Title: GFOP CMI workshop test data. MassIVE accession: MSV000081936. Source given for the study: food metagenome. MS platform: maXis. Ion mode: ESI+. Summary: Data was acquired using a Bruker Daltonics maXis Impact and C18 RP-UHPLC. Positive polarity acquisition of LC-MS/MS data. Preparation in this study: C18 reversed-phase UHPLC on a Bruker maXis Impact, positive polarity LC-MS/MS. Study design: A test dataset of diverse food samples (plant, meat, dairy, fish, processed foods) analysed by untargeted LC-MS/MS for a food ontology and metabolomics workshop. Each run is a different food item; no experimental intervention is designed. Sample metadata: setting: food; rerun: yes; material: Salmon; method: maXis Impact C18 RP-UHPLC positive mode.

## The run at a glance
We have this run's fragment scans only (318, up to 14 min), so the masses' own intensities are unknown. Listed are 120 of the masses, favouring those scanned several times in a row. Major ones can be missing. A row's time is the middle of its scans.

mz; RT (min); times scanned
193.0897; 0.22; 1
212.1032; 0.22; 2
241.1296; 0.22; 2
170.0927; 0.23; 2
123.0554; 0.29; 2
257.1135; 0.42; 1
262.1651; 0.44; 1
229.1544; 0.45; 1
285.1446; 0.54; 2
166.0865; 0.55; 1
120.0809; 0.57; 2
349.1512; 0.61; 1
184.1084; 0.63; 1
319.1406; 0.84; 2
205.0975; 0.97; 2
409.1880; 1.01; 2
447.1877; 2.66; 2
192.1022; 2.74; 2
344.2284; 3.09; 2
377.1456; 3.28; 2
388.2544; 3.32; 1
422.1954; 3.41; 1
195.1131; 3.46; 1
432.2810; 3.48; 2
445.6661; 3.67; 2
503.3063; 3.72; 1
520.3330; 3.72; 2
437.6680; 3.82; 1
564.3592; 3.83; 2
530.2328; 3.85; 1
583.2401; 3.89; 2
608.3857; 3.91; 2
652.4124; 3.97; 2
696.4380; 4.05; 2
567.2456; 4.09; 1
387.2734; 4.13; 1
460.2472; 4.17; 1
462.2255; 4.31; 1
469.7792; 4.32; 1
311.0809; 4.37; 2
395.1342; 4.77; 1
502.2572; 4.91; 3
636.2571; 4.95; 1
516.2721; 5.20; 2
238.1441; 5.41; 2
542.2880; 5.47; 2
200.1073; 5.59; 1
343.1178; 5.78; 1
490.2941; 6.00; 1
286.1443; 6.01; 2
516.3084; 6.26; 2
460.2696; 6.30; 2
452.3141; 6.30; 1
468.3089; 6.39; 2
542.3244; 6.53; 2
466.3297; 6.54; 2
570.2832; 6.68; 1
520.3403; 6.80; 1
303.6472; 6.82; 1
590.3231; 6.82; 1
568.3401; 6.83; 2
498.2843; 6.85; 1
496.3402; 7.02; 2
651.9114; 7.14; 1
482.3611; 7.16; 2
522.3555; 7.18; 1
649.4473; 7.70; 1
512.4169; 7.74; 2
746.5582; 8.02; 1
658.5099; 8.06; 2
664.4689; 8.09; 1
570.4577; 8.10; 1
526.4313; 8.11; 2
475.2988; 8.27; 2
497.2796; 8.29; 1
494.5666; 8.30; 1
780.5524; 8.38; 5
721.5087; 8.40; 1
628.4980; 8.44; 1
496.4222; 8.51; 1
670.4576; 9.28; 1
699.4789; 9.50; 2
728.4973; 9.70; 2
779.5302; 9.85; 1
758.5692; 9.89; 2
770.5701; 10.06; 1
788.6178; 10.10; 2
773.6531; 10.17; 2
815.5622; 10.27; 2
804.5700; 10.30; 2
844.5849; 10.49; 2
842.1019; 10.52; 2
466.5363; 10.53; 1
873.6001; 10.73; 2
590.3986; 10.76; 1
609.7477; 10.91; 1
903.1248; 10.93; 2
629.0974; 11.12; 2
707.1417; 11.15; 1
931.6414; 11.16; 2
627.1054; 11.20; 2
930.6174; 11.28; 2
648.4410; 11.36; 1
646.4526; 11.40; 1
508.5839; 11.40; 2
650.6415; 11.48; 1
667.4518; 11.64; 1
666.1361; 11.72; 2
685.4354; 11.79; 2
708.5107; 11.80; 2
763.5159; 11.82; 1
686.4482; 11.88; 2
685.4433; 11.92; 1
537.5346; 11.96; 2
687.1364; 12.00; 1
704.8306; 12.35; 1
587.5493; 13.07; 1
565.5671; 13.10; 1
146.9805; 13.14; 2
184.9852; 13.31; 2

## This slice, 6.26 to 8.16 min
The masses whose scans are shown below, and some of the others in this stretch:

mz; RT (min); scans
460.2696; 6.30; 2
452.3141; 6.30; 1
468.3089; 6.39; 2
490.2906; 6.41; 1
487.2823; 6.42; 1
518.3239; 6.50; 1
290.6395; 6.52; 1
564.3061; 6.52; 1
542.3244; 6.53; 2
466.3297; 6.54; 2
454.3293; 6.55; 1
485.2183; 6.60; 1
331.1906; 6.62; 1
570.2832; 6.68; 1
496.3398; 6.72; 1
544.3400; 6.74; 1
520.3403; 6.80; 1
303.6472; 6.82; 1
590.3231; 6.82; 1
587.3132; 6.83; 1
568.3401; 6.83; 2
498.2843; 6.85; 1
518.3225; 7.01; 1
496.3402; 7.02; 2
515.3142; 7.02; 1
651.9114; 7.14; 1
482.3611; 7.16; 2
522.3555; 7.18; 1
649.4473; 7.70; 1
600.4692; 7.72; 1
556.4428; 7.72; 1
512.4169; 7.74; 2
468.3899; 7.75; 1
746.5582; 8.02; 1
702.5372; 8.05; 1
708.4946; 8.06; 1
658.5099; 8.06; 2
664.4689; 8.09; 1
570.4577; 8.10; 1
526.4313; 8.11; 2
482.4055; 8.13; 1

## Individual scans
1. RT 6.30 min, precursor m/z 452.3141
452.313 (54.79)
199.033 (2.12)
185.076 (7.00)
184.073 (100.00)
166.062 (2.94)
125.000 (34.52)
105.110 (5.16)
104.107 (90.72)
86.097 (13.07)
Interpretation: A weak lead: LPC O-14:1, C22H46NO6P, [M+H]+.
Peaks:
- 452.313 C22H47NO6P+ precursor
- 184.073 C5H15NO4P+
- 125.000 C2H6O4P+
- 104.107 C5H14NO+
- 86.097 C5H12N+

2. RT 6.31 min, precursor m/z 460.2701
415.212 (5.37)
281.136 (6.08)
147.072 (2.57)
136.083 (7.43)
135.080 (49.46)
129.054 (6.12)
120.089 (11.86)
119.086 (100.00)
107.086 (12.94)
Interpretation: Small ions: 119.086 C9H11+, 107.086 C8H11+. No formula scored well. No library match.

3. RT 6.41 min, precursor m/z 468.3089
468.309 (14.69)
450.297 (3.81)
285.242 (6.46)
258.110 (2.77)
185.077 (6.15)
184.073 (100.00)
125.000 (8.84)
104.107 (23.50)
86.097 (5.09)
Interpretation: Level 3: LPC 14:0 | C22H46NO7P | [M+H]+.
Peaks:
- 468.309 C22H47NO7P+ precursor
- 285.242 C17H33O3+
- 184.073 C5H15NO4P+
- 125.000 C2H6O4P+
- 104.107 C5H14NO+
- 86.097 C5H12N+

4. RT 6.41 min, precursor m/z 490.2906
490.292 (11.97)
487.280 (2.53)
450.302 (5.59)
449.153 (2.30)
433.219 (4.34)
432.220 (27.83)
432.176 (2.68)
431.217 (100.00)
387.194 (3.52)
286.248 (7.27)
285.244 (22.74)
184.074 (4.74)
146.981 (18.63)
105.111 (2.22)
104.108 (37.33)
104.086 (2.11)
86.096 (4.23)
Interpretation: Elutes with scan 3, and the two masses fit one molecule, C22H46NO7P, as [M+H]+ there and [M+Na]+ here. Likely the lipid LPC 14:0 (C22H46NO7P, [M+Na]+). This ion alone may not settle the call.
Peaks:
- 490.292 C22H46NNaO7P+ precursor
- 431.217 C19H37NaO7P+ (loss of C3H9N)
- 104.108 C5H14NO+
- 86.096 C5H12N+

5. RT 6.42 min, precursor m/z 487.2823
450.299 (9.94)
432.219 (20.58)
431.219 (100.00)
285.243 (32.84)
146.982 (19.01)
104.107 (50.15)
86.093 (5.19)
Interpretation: Precursor loses C4H8 to 431.219. Small ions: 104.107 C5H14NO+. No formula scored well. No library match.

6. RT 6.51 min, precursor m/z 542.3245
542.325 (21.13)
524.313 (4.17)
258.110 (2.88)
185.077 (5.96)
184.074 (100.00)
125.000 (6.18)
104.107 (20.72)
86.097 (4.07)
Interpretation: Lipid: LPC 20:5 (C28H48NO7P, [M+H]+).
Peaks:
- 542.325 C28H49NO7P+ precursor
- 524.313 C28H47NO6P+ (loss of H2O)
- 184.074 C5H15NO4P+
- 125.000 C2H6O4P+
- 104.107 C5H14NO+
- 86.097 C5H12N+

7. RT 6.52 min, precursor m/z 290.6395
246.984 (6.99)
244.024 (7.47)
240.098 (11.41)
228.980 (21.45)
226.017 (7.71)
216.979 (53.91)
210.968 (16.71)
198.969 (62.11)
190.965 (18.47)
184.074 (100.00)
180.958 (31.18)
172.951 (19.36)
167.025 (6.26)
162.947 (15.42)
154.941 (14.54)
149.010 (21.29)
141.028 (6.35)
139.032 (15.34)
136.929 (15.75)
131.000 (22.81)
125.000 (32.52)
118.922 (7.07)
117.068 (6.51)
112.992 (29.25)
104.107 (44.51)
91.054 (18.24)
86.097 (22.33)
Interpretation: No formula scored well. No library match.

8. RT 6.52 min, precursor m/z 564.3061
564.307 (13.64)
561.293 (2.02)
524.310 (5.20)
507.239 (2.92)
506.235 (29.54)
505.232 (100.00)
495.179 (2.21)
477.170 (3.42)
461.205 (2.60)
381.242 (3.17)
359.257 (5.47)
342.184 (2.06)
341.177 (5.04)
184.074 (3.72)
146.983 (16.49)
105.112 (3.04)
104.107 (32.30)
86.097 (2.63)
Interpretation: Elutes with scan 6, and the two masses fit one molecule, C28H48NO7P, as [M+H]+ there and [M+Na]+ here. Likely the lipid LPC 20:5 (C28H48NO7P, [M+Na]+).
Peaks:
- 505.232 C25H39NaO7P+ (loss of C3H9N)
- 146.983 C2H5NaO4P+
- 104.107 C5H14NO+

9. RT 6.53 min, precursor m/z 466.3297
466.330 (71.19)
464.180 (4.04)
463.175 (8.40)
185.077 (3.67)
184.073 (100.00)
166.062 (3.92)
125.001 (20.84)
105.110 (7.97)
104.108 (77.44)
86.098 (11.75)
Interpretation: Best ion formula, uncertain: C23H49NO6P+. This spectrum alone may not be enough to confirm it.
Peaks:
- 466.330 C23H49NO6P+ precursor
- 184.073 C5H15NO4P+
- 104.108 C5H14NO+
- 86.098 C5H12N+
Chance of each structure for C23H48NO6P [M+H]+:
- 8% CCCCCCCCC=CCCCCCCCCNCCOP(=O)(O)OCC(O)CO (in silico)
- 3% CCCCCCCCC=CCCCCCCCCC(CN)OP(=O)(O)OCC(O)CO
- 89% none of these

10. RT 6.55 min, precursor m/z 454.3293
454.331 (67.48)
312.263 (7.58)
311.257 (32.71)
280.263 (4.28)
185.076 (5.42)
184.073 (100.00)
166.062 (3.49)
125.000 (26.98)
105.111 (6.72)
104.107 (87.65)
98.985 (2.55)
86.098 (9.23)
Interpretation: Likely the lipid LPC O-14:0 (C22H48NO6P, [M+H]+).
Peaks:
- 454.331 C22H49NO6P+ precursor
- 184.073 C5H15NO4P+
- 125.000 C2H6O4P+
- 104.107 C5H14NO+

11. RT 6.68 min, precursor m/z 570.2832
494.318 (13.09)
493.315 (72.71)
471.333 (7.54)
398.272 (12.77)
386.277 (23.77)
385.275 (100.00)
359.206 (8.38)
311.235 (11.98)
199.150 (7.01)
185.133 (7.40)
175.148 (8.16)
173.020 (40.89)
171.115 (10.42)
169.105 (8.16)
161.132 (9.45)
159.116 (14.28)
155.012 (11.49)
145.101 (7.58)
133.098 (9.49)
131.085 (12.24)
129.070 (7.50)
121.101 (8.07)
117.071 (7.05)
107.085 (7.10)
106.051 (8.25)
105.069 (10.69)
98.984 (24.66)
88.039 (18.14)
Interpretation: Likely the lipid LPS 22:6 (C28H44NO9P, [M+H]+).

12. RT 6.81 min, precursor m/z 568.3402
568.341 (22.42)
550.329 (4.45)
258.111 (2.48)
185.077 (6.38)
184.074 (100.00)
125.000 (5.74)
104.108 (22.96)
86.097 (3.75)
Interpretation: Lipid: LPC 22:6 (C30H50NO7P, [M+H]+).
Peaks:
- 568.341 C30H51NO7P+ precursor
- 550.329 C30H49NO6P+ (loss of H2O)
- 184.074 C5H15NO4P+
- 125.000 C2H6O4P+
- 104.108 C5H14NO+

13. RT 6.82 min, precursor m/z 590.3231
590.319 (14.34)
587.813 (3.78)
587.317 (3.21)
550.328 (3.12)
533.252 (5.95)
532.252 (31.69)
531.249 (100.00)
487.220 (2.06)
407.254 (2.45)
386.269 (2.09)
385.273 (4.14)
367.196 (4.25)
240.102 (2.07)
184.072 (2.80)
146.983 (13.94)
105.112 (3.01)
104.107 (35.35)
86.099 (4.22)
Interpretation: Comes out with scan 12, and the two masses fit one molecule, C30H50NO7P, as [M+H]+ there and [M+Na]+ here. A weak lead: LPC 22:6, C30H50NO7P, [M+Na]+.
Peaks:
- 590.319 C30H50NNaO7P+ precursor
- 531.249 C27H41NaO7P+ (loss of C3H9N)
- 146.983 C2H5NaO4P+
- 104.107 C5H14NO+

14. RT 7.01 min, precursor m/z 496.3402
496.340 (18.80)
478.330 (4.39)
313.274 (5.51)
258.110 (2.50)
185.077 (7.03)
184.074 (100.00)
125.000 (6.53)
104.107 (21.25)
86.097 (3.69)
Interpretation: lysophosphatidylcholine; LPC 16:0; C24H50NO7P; [M+H]+.
Peaks:
- 496.340 C24H51NO7P+ precursor
- 478.330 C24H49NO6P+ (loss of H2O)
- 313.274 C19H37O3+
- 184.074 C5H15NO4P+
- 125.000 C2H6O4P+
- 104.107 C5H14NO+

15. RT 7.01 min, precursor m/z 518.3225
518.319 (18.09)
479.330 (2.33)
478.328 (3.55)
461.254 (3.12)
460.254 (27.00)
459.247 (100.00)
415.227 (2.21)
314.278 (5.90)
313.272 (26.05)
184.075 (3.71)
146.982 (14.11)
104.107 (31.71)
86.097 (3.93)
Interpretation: Appears at about the same time as scan 14, and together they fit one molecule, C24H50NO7P, as [M+H]+ there and [M+Na]+ here. That would make the ion C24H50NNaO7P+.

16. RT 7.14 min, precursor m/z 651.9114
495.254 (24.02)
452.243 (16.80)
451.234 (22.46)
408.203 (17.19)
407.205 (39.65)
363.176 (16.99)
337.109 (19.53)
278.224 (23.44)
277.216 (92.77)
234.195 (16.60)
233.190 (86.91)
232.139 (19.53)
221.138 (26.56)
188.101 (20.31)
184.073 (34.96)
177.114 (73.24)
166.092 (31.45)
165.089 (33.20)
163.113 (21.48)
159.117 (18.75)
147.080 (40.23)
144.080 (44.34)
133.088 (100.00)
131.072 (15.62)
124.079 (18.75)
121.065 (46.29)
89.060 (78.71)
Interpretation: Small ions: 163.113 C11H15O+, 159.117 C12H15+, 121.065 C8H9O+, 89.060 C4H9O2+. No formula scored well. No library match.

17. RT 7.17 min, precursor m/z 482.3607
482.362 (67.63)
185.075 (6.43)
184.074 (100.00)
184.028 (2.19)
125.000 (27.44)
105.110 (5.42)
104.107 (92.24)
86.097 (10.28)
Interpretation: Likely the lipid LPC O-16:0 (C24H52NO6P, [M+H]+).
Peaks:
- 482.362 C24H53NO6P+ precursor
- 184.074 C5H15NO4P+
- 125.000 C2H6O4P+
- 104.107 C5H14NO+
- 86.097 C5H12N+

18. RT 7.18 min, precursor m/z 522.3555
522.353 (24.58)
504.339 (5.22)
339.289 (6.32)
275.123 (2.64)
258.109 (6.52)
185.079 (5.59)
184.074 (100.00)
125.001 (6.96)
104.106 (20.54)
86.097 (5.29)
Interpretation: LPC 18:1, C26H52NO7P, [M+H]+; lysophosphatidylcholine by its class-specific fragments.
Peaks:
- 522.353 C26H53NO7P+ precursor
- 339.289 C21H39O3+
- 184.074 C5H15NO4P+
- 125.001 C2H6O4P+
- 86.097 C5H12N+

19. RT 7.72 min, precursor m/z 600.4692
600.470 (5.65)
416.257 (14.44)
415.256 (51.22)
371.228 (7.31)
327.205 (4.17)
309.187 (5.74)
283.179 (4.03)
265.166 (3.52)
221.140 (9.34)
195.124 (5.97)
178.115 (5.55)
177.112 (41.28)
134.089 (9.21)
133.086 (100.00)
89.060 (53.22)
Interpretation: [M+NH4]+ of C30H62O10; probably Polidocanol, CCCCCCCCCCCCOCCOCCOCCOCCOCCOCCOCCOCCOCCO or a near isomer. Likely class: Organooxygen compounds.
Peaks:
- 600.470 C30H66NO10+ precursor
- 415.256 C18H39O10+
- 371.228 C16H35O9+
- 195.124 C8H19O5+
- 177.112 C8H17O4+
- 133.086 C6H13O3+
- 89.060 C4H9O2+

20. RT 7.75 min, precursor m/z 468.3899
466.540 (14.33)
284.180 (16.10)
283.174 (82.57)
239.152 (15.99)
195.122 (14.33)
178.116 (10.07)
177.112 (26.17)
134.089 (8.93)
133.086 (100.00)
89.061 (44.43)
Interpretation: Ion C24H54NO7+, likely [M+NH4]+ of C24H50O7; structure open. This scan alone may not settle the call.
Chance of each structure for C24H50O7 [M+NH4]+:
- 42% Hexaethylene glycol monododecyl ether, CCCCCCCCCCCCOCCOCCOCCOCCOCCOCCO
- 58% none of these

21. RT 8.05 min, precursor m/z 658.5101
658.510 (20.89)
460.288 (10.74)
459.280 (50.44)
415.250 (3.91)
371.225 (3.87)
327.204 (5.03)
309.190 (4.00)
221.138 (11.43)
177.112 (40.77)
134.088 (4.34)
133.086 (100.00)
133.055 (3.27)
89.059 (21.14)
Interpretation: Ion C33H72NO11+, likely [M+NH4]+ of C33H68O11; structure open.
Peaks:
- 658.510 C33H72NO11+ precursor
- 459.280 C20H43O11+
- 221.138 C10H21O5+
- 177.112 C8H17O4+
- 133.086 C6H13O3+
- 89.059 C4H9O2+
Chance of each structure for C33H68O11 [M+NH4]+:
- 13% CCCCCCCCCCCC(C)OCCOCCOCCOCCOCCOCCOCCOCCOCCOCCO
- 11% C13-Alcohol-10-ethoxylate, CCCCCCCCCCCCCOCCOCCOCCOCCOCCOCCOCCOCCOCCOCCO
- 76% none of these

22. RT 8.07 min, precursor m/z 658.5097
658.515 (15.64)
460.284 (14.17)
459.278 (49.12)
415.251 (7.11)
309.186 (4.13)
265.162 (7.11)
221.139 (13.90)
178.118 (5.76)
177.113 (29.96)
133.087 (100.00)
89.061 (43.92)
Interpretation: Best ion formula, uncertain: C33H72NO11+. This scan alone may not settle the call.
Peaks:
- 658.515 C33H72NO11+ precursor
- 309.186 C21H25O2+
- 221.139 C10H21O5+
- 133.087 C6H13O3+
- 89.061 C4H9O2+
Chance of each structure for C33H68O11 [M+NH4]+:
- 13% C13-Alcohol-10-ethoxylate, CCCCCCCCCCCCCOCCOCCOCCOCCOCCOCCOCCOCCOCCOCCO
- 5% CCCCCCCCCCCC(C)OCCOCCOCCOCCOCCOCCOCCOCCOCCOCCO
- 82% none of these

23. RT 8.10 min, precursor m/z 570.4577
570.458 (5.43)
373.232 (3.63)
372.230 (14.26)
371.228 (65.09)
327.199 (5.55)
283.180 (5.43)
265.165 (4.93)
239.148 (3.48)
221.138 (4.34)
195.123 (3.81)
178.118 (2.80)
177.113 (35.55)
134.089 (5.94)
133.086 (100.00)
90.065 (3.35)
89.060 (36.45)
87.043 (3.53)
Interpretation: Ion C29H64NO9+, likely [M+NH4]+ of C29H60O9; structure open.
Peaks:
- 570.458 C29H64NO9+ precursor
- 371.228 C16H35O9+
- 265.165 C12H25O6+
- 221.138 C10H21O5+
- 177.113 C8H17O4+
- 133.086 C6H13O3+
- 89.060 C4H9O2+
Chance of each structure for C29H60O9 [M+NH4]+:
- 26% CCCCCCCCCCCC(C)OCCOCCOCCOCCOCCOCCOCCOCCO
- 14% CCCCCCCCCCCCCOCCOCCOCCOCCOCCOCCOCCOCCO
- 4% CCCCCCCCCCC(CC)OCCOCCOCCOCCOCCOCCOCCOCCO (in silico)
- 3% CCCCCCC(CCCCCC)OCCOCCOCCOCCOCCOCCOCCOCCO (in silico)
- 53% none of these

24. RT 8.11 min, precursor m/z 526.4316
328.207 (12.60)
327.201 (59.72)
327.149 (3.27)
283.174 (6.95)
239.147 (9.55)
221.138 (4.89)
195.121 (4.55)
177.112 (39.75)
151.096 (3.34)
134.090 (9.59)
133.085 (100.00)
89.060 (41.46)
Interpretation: Composition C27H60NO8+; not identified further. This scan alone may not settle the call.

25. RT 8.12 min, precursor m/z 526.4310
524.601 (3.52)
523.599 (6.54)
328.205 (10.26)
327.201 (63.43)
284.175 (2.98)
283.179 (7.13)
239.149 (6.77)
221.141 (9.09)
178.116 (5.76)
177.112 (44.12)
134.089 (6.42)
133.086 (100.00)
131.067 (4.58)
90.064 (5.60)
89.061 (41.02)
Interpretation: Ion C27H60NO8+, likely [M+NH4]+ of C27H56O8; structure open.
Peaks:
- 327.201 C14H31O8+
- 239.149 C10H23O6+
Chance of each structure for C27H56O8 [M+NH4]+:
- 19% CCCCCCCCCCCCCOCCOCCOCCOCCOCCOCCOCCO
- 10% CCCCCCCCCCCC(C)OCCOCCOCCOCCOCCOCCOCCO (in silico)
- 71% none of these

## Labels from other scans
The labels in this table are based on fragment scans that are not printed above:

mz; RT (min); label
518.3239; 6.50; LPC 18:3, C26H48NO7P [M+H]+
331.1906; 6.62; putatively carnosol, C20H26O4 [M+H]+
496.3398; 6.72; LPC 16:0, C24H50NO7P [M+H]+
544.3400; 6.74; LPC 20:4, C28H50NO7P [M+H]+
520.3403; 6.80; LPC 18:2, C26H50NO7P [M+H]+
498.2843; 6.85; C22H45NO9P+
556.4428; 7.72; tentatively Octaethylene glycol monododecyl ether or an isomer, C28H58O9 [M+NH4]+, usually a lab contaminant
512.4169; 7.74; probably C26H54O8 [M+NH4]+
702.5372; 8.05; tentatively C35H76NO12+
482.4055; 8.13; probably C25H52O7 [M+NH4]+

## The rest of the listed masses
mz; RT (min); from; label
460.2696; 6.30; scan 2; unknown
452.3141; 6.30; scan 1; tentatively LPC O-14:1, C22H46NO6P [M+H]+
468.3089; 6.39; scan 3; LPC 14:0, C22H46NO7P [M+H]+
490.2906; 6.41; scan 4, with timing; probably [M+Na]+ of the molecule that gives 468.3089 (LPC 14:0)
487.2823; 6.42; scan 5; unknown
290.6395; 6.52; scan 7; unknown
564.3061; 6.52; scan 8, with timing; probably [M+Na]+ of the molecule that gives 542.3244 (LPC 20:5)
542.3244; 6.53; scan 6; LPC 20:5, C28H48NO7P [M+H]+
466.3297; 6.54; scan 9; tentatively C23H49NO6P+
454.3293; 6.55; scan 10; likely LPC O-14:0, C22H48NO6P [M+H]+
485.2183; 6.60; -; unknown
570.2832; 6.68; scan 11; likely LPS 22:6, C28H44NO9P [M+H]+
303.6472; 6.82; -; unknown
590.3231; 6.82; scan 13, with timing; probably [M+Na]+ of the molecule that gives 568.3401 (LPC 22:6)
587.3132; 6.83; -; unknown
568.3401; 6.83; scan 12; LPC 22:6, C30H50NO7P [M+H]+
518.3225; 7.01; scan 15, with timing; probably [M+Na]+ of the molecule that gives 496.3402 (LPC 16:0)
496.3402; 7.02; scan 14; LPC 16:0, C24H50NO7P [M+H]+
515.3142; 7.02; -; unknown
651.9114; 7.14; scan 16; unknown
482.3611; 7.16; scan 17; likely LPC O-16:0, C24H52NO6P [M+H]+
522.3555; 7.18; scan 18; LPC 18:1, C26H52NO7P [M+H]+
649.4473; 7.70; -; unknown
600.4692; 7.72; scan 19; likely Polidocanol or an isomer, C30H62O10 [M+NH4]+, usually a lab contaminant
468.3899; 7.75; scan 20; probably C24H50O7 [M+NH4]+
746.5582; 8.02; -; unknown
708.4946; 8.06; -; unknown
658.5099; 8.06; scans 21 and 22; probably C33H68O11 [M+NH4]+
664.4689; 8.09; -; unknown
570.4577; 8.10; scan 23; probably C29H60O9 [M+NH4]+
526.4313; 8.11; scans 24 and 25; probably C27H56O8 [M+NH4]+

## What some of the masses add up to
- At 6.39 min, 2 masses probably come from one molecule, LPC 14:0 (C22H46NO7P): 468.3089 [M+H]+ and 490.2906 [M+Na]+.
- At 6.53 min, 2 masses probably come from one molecule, LPC 20:5 (C28H48NO7P): 542.3244 [M+H]+ and 564.3061 [M+Na]+.
- At 6.83 min, 2 masses probably come from one molecule, LPC 22:6 (C30H50NO7P): 568.3401 [M+H]+ and 590.3231 [M+Na]+.
- At 7.02 min, 2 masses probably come from one molecule, LPC 16:0 (C24H50NO7P): 496.3402 [M+H]+ and 518.3225 [M+Na]+.